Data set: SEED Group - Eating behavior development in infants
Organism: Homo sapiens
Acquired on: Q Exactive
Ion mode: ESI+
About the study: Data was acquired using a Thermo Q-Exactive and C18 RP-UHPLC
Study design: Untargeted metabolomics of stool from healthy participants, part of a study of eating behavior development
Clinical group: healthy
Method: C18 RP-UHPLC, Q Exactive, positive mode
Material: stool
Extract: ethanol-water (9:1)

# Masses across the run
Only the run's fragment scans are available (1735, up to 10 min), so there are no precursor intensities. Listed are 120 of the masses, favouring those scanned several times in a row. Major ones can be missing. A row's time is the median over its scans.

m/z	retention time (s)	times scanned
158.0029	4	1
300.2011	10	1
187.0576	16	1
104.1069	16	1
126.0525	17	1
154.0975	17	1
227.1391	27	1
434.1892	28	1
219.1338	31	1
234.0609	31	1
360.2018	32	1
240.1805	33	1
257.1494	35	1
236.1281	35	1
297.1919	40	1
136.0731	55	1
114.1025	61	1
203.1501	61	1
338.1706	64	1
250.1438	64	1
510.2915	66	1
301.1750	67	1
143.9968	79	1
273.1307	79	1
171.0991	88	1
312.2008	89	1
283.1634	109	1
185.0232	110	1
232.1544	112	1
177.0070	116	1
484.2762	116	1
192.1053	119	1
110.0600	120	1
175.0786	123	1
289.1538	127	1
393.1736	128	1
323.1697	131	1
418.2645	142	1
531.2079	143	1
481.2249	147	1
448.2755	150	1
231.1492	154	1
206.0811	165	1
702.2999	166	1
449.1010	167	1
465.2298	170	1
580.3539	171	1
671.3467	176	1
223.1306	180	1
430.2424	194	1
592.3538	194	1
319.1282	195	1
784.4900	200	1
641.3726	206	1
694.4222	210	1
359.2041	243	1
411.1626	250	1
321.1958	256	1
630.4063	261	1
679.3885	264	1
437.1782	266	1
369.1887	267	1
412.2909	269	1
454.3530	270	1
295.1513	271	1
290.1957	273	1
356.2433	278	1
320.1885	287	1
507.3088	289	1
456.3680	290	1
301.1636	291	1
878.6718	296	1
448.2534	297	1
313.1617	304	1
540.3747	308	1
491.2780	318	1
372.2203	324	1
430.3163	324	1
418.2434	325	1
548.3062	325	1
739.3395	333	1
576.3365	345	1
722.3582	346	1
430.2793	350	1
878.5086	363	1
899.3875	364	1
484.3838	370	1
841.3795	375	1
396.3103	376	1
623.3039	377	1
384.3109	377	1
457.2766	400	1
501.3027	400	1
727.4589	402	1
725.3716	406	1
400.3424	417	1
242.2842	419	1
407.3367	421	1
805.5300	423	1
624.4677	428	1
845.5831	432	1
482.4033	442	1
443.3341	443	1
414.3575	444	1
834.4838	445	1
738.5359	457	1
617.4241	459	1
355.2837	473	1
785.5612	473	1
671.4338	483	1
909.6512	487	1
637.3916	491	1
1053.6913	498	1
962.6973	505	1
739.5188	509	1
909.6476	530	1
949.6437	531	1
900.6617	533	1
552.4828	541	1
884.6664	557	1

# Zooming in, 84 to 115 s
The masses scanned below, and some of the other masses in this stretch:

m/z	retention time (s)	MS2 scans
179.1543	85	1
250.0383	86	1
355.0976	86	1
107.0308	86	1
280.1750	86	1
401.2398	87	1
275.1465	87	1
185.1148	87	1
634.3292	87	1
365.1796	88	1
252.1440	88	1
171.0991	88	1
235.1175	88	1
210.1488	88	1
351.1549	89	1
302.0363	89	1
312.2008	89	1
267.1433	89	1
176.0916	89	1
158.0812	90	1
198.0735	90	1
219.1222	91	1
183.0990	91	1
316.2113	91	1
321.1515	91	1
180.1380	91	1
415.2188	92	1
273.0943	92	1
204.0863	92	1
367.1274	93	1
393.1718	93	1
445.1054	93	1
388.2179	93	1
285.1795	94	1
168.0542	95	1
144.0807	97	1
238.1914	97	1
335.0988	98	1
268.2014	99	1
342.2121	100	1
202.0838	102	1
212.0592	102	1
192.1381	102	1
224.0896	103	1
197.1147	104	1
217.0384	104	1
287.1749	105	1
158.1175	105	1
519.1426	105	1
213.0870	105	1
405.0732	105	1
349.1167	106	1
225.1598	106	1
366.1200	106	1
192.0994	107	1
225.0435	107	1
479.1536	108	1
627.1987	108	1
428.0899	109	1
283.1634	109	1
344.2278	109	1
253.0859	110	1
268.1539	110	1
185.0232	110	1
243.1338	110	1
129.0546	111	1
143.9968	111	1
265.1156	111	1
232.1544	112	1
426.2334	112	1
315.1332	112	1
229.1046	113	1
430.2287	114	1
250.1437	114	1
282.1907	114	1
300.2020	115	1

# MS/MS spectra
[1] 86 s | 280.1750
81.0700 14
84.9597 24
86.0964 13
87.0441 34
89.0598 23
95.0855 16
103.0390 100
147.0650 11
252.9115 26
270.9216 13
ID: Best ion formula, uncertain: C12H26NO6+. Another ion of the same compound would help confirm this. Estimated probability 0.66.
Peaks:
  147.0650 = C6H11O4+
  103.0390 = C4H7O3+
  95.0855 = C7H11+
  89.0598 = C4H9O2+
  87.0441 = C4H7O2+
  86.0964 = C5H12N+
  81.0700 = C6H9+

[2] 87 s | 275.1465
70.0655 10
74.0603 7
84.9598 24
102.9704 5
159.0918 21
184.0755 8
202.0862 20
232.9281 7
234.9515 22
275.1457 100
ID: Fragments with one fitting formula: 74.0603 C3H8NO+, 70.0655 C4H8N+. Often a marker: 70.0655 (proline immonium); isomers are possible. Formula: undetermined. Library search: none.

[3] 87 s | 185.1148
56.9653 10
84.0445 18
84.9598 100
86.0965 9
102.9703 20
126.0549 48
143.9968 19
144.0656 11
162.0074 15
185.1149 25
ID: Formula: undetermined. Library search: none.

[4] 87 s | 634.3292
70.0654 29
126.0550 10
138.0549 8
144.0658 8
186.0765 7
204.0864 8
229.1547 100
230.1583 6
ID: Fragments with one fitting formula: 144.0658 C6H10NO3+, 126.0550 C6H8NO2+, 70.0654 C4H8N+. Often a marker: 70.0654 (proline immonium); isomers are possible. Formula: undetermined. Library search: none.

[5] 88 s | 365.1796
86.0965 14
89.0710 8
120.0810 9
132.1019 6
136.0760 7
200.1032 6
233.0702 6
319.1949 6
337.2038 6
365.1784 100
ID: Fragments with one fitting formula: 136.0760 C8H10NO+, 120.0810 C8H10N+, 89.0710 C3H9N2O+, 86.0965 C5H12N+. Often a marker: 136.0760 (tyrosine immonium), 120.0810 (phenylalanine immonium), 86.0965 (leucine or isoleucine immonium); isomers are possible. Formula: undetermined. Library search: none.

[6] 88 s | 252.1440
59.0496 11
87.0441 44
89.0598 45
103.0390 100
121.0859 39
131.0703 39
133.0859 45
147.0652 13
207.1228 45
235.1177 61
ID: The ion is C10H22NO6+. Estimated probability 0.98.
Peaks:
  235.1177 = C10H19O6+ (loss of NH3)
  207.1228 = C9H19O5+ (loss of CH3NO)
  147.0652 = C6H11O4+
  131.0703 = C6H11O3+
  121.0859 = C5H13O3+
  103.0390 = C4H7O3+
  89.0598 = C4H9O2+
  87.0441 = C4H7O2+
  59.0496 = C3H7O+

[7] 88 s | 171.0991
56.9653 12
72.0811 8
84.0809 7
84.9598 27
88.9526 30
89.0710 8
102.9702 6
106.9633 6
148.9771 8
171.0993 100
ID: Formula: undetermined. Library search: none.

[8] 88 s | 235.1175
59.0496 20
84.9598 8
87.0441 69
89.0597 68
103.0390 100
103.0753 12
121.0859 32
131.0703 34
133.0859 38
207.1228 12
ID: Ion C10H19O6+, likely [M+H]+ of C10H18O6; structure open. Estimated probability 0.71.
Candidates, with the chance of each:
  O=C1COCCOCCOCCOCCO1 as [M+H]+ (in silico): 0.12
  O=C(CO)OCCOCCOCCOCCO as [M+H-H2O]+: 0.05
  not listed: 0.83
Peaks:
  207.1228 = C9H19O5+ (loss of CO)
  131.0703 = C6H11O3+
  121.0859 = C5H13O3+
  103.0753 = C5H11O2+
  103.0390 = C4H7O3+
  89.0597 = C4H9O2+
  87.0441 = C4H7O2+
  59.0496 = C3H7O+

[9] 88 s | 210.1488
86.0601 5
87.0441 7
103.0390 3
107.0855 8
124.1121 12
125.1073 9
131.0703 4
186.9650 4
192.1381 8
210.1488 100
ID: The ion is C12H20NO2+. Estimated probability 0.99.
Peaks:
  210.1488 = C12H20NO2+ (precursor)
  192.1381 = C12H18NO+ (loss of H2O)
  124.1121 = C8H14N+ (loss of C4H6O2)
  107.0855 = C8H11+
  87.0441 = C4H7O2+
  86.0601 = C4H8NO+

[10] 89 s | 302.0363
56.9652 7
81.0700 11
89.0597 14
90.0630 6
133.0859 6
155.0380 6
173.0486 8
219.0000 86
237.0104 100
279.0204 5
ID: Fragments with one fitting formula: 89.0597 C4H9O2+, 81.0700 C6H9+. Tentative formulas, best first: C11H13ClN3O3S+ 0.20. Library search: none.

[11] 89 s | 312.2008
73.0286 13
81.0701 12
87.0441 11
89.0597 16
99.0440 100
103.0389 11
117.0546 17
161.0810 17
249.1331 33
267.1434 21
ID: Best ion formula, uncertain: C13H30NO7+. A better scan would help confirm this. Estimated probability 0.72.
Peaks:
  267.1434 = C11H23O7+ (loss of C2H7N)
  249.1331 = C11H21O6+
  161.0810 = C7H13O4+
  117.0546 = C5H9O3+
  103.0389 = C4H7O3+
  99.0440 = C5H7O2+
  89.0597 = C4H9O2+
  87.0441 = C4H7O2+
  81.0701 = C6H9+
  73.0286 = C3H5O2+

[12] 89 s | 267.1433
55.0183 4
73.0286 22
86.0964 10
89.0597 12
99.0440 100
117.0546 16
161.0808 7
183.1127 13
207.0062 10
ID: Fragments with one fitting formula: 117.0546 C5H9O3+, 89.0597 C4H9O2+, 86.0964 C5H12N+, 73.0286 C3H5O2+. Formula: undetermined. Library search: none.

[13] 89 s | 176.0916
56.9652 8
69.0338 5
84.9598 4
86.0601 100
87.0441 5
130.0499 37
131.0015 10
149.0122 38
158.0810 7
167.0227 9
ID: Ion C7H14NO4+, likely [M+H]+ of C7H13NO4; structure open. Estimated probability 0.98.
Candidates for C7H13NO4 [M+H]+, with the chance of each:
  4-[(2-methoxyacetyl)amino]butanoic acid, COCC(=O)NCCCC(=O)O: 0.09
  4-(3-hydroxypropanoylamino)butanoic acid, O=C(O)CCCNC(=O)CCO: 0.07
  4-(ethoxycarbonylamino)butanoic acid, CCOC(=O)NCCCC(=O)O: 0.05
  CC(O)C(=O)NCCCC(=O)O (in silico): 0.04
  not listed: 0.75
Peaks:
  158.0810 = C7H12NO3+ (loss of H2O)
  130.0499 = C5H8NO3+ (loss of C2H6O)
  87.0441 = C4H7O2+ (loss of C3H7NO2)
  86.0601 = C4H8NO+ (loss of C3H6O3)
  69.0338 = C4H5O+

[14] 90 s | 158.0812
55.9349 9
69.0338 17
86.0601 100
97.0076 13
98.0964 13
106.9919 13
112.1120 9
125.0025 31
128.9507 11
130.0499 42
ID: Comes out with scan 13, and the two masses fit one molecule, C7H13NO4, as [M+H]+ there and [M+H-H2O]+ here. The ion is then C7H12NO3+.
Peaks:
  130.0499 = C5H8NO3+ (loss of C2H4)
  86.0601 = C4H8NO+ (loss of C3H4O2)
  69.0338 = C4H5O+ (loss of C3H7NO2)

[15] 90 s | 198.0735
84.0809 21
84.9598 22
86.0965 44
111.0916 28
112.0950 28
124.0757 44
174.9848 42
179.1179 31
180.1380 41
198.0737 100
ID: Elutes with scan 13, and together they fit one molecule, C7H13NO4, as [M+H]+ there and [M+Na]+ here. That would make the ion C7H13NNaO4+.

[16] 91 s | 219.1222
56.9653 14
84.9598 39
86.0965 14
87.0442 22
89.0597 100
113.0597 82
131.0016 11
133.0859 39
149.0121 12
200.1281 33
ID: Fragments with one fitting formula: 113.0597 C6H9O2+, 89.0597 C4H9O2+, 87.0442 C4H7O2+, 86.0965 C5H12N+. Often a marker: 89.0597 (polyethylene glycol unit); isomers are possible. Formula: undetermined. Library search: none.

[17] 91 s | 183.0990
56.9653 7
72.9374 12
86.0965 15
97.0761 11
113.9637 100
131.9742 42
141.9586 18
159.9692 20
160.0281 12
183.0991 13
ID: Likely inorganic or metal-containing ion. Estimated probability 0.80.

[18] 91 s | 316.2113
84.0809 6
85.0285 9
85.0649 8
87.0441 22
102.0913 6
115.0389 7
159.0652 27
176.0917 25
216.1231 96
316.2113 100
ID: Tentatively COC(=O)CCC(=O)OCCN1C(C)(C)CC(O)CC1(C)C (C16H29NO5, [M+H]+). Estimated probability 0.63.
Candidates for C16H29NO5 [M+H]+, with the chance of each:
  COC(=O)CCC(=O)OCCN1C(C)(C)CC(O)CC1(C)C: 0.63
  C=C(CC(=O)OC)OOCCN1C(C)(C)CC(O)CC1(C)C: 0.06
  COC(=O)CCC(=O)OCCN1C(C)(C)CCC(O)C1(C)C: 0.03
  not listed: 0.28
Peaks:
  316.2113 = C16H30NO5+ (precursor)
  216.1231 = C10H18NO4+
  176.0917 = C7H14NO4+
  159.0652 = C7H11O4+
  115.0389 = C5H7O3+
  102.0913 = C5H12NO+
  87.0441 = C4H7O2+
  85.0649 = C5H9O+
  85.0285 = C4H5O2+
  84.0809 = C5H10N+

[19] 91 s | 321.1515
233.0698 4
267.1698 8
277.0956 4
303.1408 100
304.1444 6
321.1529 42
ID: Losses from the precursor: H2O to 303.1408. Formula: undetermined. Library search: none.

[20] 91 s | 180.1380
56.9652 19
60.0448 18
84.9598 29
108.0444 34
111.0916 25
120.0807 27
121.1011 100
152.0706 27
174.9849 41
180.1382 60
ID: Best ion formula, uncertain: C11H18NO+. This spectrum alone may not be enough to confirm it. Estimated probability 0.68.
Peaks:
  180.1382 = C11H18NO+ (precursor)
  121.1011 = C9H13+ (loss of C2H5NO)
  120.0807 = C8H10N+ (loss of C3H8O)
  108.0444 = C6H6NO+ (loss of C5H12)
  60.0448 = C2H6NO+

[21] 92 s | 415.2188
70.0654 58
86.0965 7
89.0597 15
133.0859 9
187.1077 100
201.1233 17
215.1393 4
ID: Ion C18H31N4O7+, likely [M+H]+ of C18H30N4O7; structure open. Estimated probability 0.92.
Peaks:
  215.1393 = C10H19N2O3+
  201.1233 = C9H17N2O3+
  187.1077 = C8H15N2O3+
  89.0597 = C4H9O2+
  86.0965 = C5H12N+
  70.0654 = C4H8N+

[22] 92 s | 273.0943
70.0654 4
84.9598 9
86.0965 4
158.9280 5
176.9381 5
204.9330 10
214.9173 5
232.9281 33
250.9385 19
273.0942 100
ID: Likely inorganic or metal-containing ion. Estimated probability 0.80.

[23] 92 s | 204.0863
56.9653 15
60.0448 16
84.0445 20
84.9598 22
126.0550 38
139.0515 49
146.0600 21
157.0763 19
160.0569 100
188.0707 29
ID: The ion is C8H14NO5+. Some main peaks are unassigned, so the spectrum may be mixed.

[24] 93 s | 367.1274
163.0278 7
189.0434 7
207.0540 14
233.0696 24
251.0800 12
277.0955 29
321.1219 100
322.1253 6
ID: Losses from the precursor: CH2O2 to 321.1219. Tentative formulas, best first: C12H23N4O7S+ 0.14; C16H25NaO6P+ 0.09. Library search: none.

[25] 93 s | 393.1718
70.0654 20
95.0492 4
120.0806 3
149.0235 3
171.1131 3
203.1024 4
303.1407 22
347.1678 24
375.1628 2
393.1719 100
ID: Best ion formula, uncertain: C19H23F2N4O3+. A better scan would help confirm this. Estimated probability 0.63.
Peaks:
  393.1719 = C19H23F2N4O3+ (precursor)
  375.1628 = C19H21F2N4O2+ (loss of H2O)
  347.1678 = C18H21F2N4O+ (loss of CH2O2)
  171.1131 = C8H15N2O2+
  149.0235 = C8H5O3+
  120.0806 = C8H10N+
  95.0492 = C6H7O+
  70.0654 = C4H8N+

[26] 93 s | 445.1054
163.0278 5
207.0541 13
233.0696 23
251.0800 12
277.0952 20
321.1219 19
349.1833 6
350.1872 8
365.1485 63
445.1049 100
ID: Losses from the precursor: SO3 to 365.1485. Formula: undetermined. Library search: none.

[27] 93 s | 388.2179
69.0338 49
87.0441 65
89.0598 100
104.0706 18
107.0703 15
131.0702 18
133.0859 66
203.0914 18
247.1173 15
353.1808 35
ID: Best ion formula, uncertain: C15H34NO10+. This spectrum alone may not be enough to confirm it. Estimated probability 0.58.
Peaks:
  353.1808 = C15H29O9+ (loss of H2O + NH3)
  203.0914 = C9H15O5+
  131.0702 = C6H11O3+
  107.0703 = C4H11O3+
  89.0598 = C4H9O2+
  87.0441 = C4H7O2+
  69.0338 = C4H5O+

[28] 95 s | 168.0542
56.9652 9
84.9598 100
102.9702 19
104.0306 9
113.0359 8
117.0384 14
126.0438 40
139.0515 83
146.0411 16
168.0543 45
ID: Likely metal adduct ion. Estimated probability 0.57.

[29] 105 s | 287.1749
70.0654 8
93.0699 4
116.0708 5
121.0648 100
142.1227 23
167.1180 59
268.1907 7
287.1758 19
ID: Ion C17H23N2O2+, likely [M+H]+ of C17H22N2O2; structure open. Estimated probability 0.80.
Peaks:
  287.1758 = C17H23N2O2+ (precursor)
  167.1180 = C9H15N2O+
  142.1227 = C8H16NO+
  121.0648 = C8H9O+
  116.0708 = C5H10NO2+
  93.0699 = C7H9+
  70.0654 = C4H8N+

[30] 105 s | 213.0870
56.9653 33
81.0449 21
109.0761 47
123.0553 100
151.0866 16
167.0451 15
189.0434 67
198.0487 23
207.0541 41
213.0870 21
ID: Ion C9H13N2O4+, likely [M+H]+ of C9H12N2O4; structure open. Estimated probability 0.96.
Peaks:
  213.0870 = C9H13N2O4+ (precursor)
  167.0451 = C7H7N2O3+ (loss of C2H6O)
  151.0866 = C8H11N2O+ (loss of CH2O3)
  123.0553 = C6H7N2O+ (loss of C3H6O3)
  109.0761 = C6H9N2+
  81.0449 = C4H5N2+

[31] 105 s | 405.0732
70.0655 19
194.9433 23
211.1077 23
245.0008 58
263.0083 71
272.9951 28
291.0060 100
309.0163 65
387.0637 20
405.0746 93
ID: Losses from the precursor: H2O to 387.0637. Fragments with one fitting formula: 70.0655 C4H8N+. Often a marker: 70.0655 (proline immonium); isomers are possible. Formula: undetermined. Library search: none.

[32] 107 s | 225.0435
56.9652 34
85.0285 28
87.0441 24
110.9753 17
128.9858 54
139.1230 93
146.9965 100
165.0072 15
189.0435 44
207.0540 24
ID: Losses from the precursor: C6H6 to 146.9965. Fragments with one fitting formula: 87.0441 C4H7O2+, 85.0285 C4H5O2+. Formula: undetermined. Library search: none.

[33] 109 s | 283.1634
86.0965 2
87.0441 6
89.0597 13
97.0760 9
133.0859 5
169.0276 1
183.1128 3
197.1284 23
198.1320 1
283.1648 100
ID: Fragments with one fitting formula: 97.0760 C5H9N2+, 89.0597 C4H9O2+, 87.0441 C4H7O2+, 86.0965 C5H12N+. Often a marker: 89.0597 (polyethylene glycol unit); isomers are possible. Formula: undetermined. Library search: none.

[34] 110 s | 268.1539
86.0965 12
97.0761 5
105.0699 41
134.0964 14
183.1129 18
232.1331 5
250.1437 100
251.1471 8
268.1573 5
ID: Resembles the [M+H]+ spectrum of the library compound (OCC(O)C(O)C(O)C(CO)NCCc1ccccc1, m/z 286.1649); the precursor differs by -H2O. That gives C14H22NO4+. Suggests water lost: an anhydro form, or an in-source dehydration ion of the same compound. The formula is firmer than the structure.
Peaks:
  268.1573 = C14H22NO4+ (precursor)
  250.1437 = C14H20NO3+ (loss of H2O)
  232.1331 = C14H18NO2+ (loss of 2 H2O)
  134.0964 = C9H12N+
  105.0699 = C8H9+

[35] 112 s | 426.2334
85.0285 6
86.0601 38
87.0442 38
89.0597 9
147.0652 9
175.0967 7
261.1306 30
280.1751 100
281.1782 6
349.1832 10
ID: Losses from the precursor: C6H10O4 to 280.1751. Fragments with one fitting formula: 89.0597 C4H9O2+, 87.0442 C4H7O2+, 86.0601 C4H8NO+, 85.0285 C4H5O2+. Formula: undetermined. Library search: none.

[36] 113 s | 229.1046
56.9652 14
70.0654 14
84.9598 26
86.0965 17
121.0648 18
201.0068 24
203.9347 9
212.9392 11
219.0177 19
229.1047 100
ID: Fragments with one fitting formula: 86.0965 C5H12N+, 70.0654 C4H8N+. Often a marker: 86.0965 (leucine or isoleucine immonium), 70.0654 (proline immonium); isomers are possible. Formula: undetermined. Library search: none.

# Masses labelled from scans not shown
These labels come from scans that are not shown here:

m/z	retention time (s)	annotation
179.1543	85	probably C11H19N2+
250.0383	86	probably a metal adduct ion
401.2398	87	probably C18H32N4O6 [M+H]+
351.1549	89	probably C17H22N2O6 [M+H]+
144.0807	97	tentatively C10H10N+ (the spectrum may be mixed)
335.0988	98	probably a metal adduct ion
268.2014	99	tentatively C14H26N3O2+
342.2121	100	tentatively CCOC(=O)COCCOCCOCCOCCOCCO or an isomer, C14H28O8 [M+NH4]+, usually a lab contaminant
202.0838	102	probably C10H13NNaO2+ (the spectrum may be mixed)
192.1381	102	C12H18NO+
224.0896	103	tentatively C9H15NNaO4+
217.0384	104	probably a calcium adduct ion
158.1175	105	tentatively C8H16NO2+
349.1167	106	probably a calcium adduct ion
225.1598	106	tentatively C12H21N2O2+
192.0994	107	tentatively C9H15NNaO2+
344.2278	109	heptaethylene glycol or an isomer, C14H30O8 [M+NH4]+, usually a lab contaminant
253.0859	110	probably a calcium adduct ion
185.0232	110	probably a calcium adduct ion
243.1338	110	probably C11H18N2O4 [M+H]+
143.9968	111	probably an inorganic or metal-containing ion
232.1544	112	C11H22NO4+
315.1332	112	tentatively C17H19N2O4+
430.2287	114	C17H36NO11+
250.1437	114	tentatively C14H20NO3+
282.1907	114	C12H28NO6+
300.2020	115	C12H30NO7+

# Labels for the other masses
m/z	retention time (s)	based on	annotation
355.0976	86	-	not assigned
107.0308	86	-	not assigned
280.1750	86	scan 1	tentatively C12H26NO6+
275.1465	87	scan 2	not assigned
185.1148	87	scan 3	not assigned
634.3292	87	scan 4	not assigned
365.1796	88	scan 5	not assigned
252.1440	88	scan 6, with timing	probably [M+NH4]+ of the molecule that gives 235.1175 (C10H18O6)
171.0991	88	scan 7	not assigned
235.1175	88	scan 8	probably C10H18O6 [M+H]+
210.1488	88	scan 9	C12H20NO2+
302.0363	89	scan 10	not assigned
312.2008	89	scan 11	tentatively C13H30NO7+
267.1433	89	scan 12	not assigned
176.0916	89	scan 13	probably C7H13NO4 [M+H]+
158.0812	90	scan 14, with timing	probably [M+H-H2O]+ of the molecule that gives 176.0916 (C7H13NO4)
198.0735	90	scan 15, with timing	probably [M+Na]+ of the molecule that gives 176.0916 (C7H13NO4)
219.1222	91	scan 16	not assigned
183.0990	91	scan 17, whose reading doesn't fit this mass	not assigned
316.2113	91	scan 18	tentatively COC(=O)CCC(=O)OCCN1C(C)(C)CC(O)CC1(C)C, C16H29NO5 [M+H]+, usually a lab contaminant
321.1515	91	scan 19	not assigned
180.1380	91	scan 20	tentatively C11H18NO+
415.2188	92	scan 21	probably C18H30N4O7 [M+H]+
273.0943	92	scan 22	probably an inorganic or metal-containing ion
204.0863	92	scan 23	probably C8H14NO5+ (the spectrum may be mixed)
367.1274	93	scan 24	not assigned
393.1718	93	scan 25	tentatively C19H23F2N4O3+
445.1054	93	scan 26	not assigned
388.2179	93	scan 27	tentatively C15H34NO10+
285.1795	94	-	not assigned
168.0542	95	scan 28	probably a metal adduct ion
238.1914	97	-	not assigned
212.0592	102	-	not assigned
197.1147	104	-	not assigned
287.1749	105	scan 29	probably C17H22N2O2 [M+H]+
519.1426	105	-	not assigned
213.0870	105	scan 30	probably C9H12N2O4 [M+H]+
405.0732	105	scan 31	not assigned
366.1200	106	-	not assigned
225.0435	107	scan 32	not assigned
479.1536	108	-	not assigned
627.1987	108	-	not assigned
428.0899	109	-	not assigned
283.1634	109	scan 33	not assigned
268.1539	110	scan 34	C14H22NO4+
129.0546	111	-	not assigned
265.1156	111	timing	probably [M+Na]+ of the molecule that gives 243.1338 (C11H18N2O4)
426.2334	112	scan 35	not assigned
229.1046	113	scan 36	not assigned

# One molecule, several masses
- At 88 s, 2 masses probably come from one molecule, C10H18O6: 235.1175 [M+H]+ and 252.1440 [M+NH4]+.
- At 89 s, 3 masses probably come from one molecule, C7H13NO4: 176.0916 [M+H]+, 198.0735 [M+Na]+ and 158.0812 [M+H-H2O]+.
- At 110 s, 2 masses probably come from one molecule, C11H18N2O4: 243.1338 [M+H]+ and 265.1156 [M+Na]+.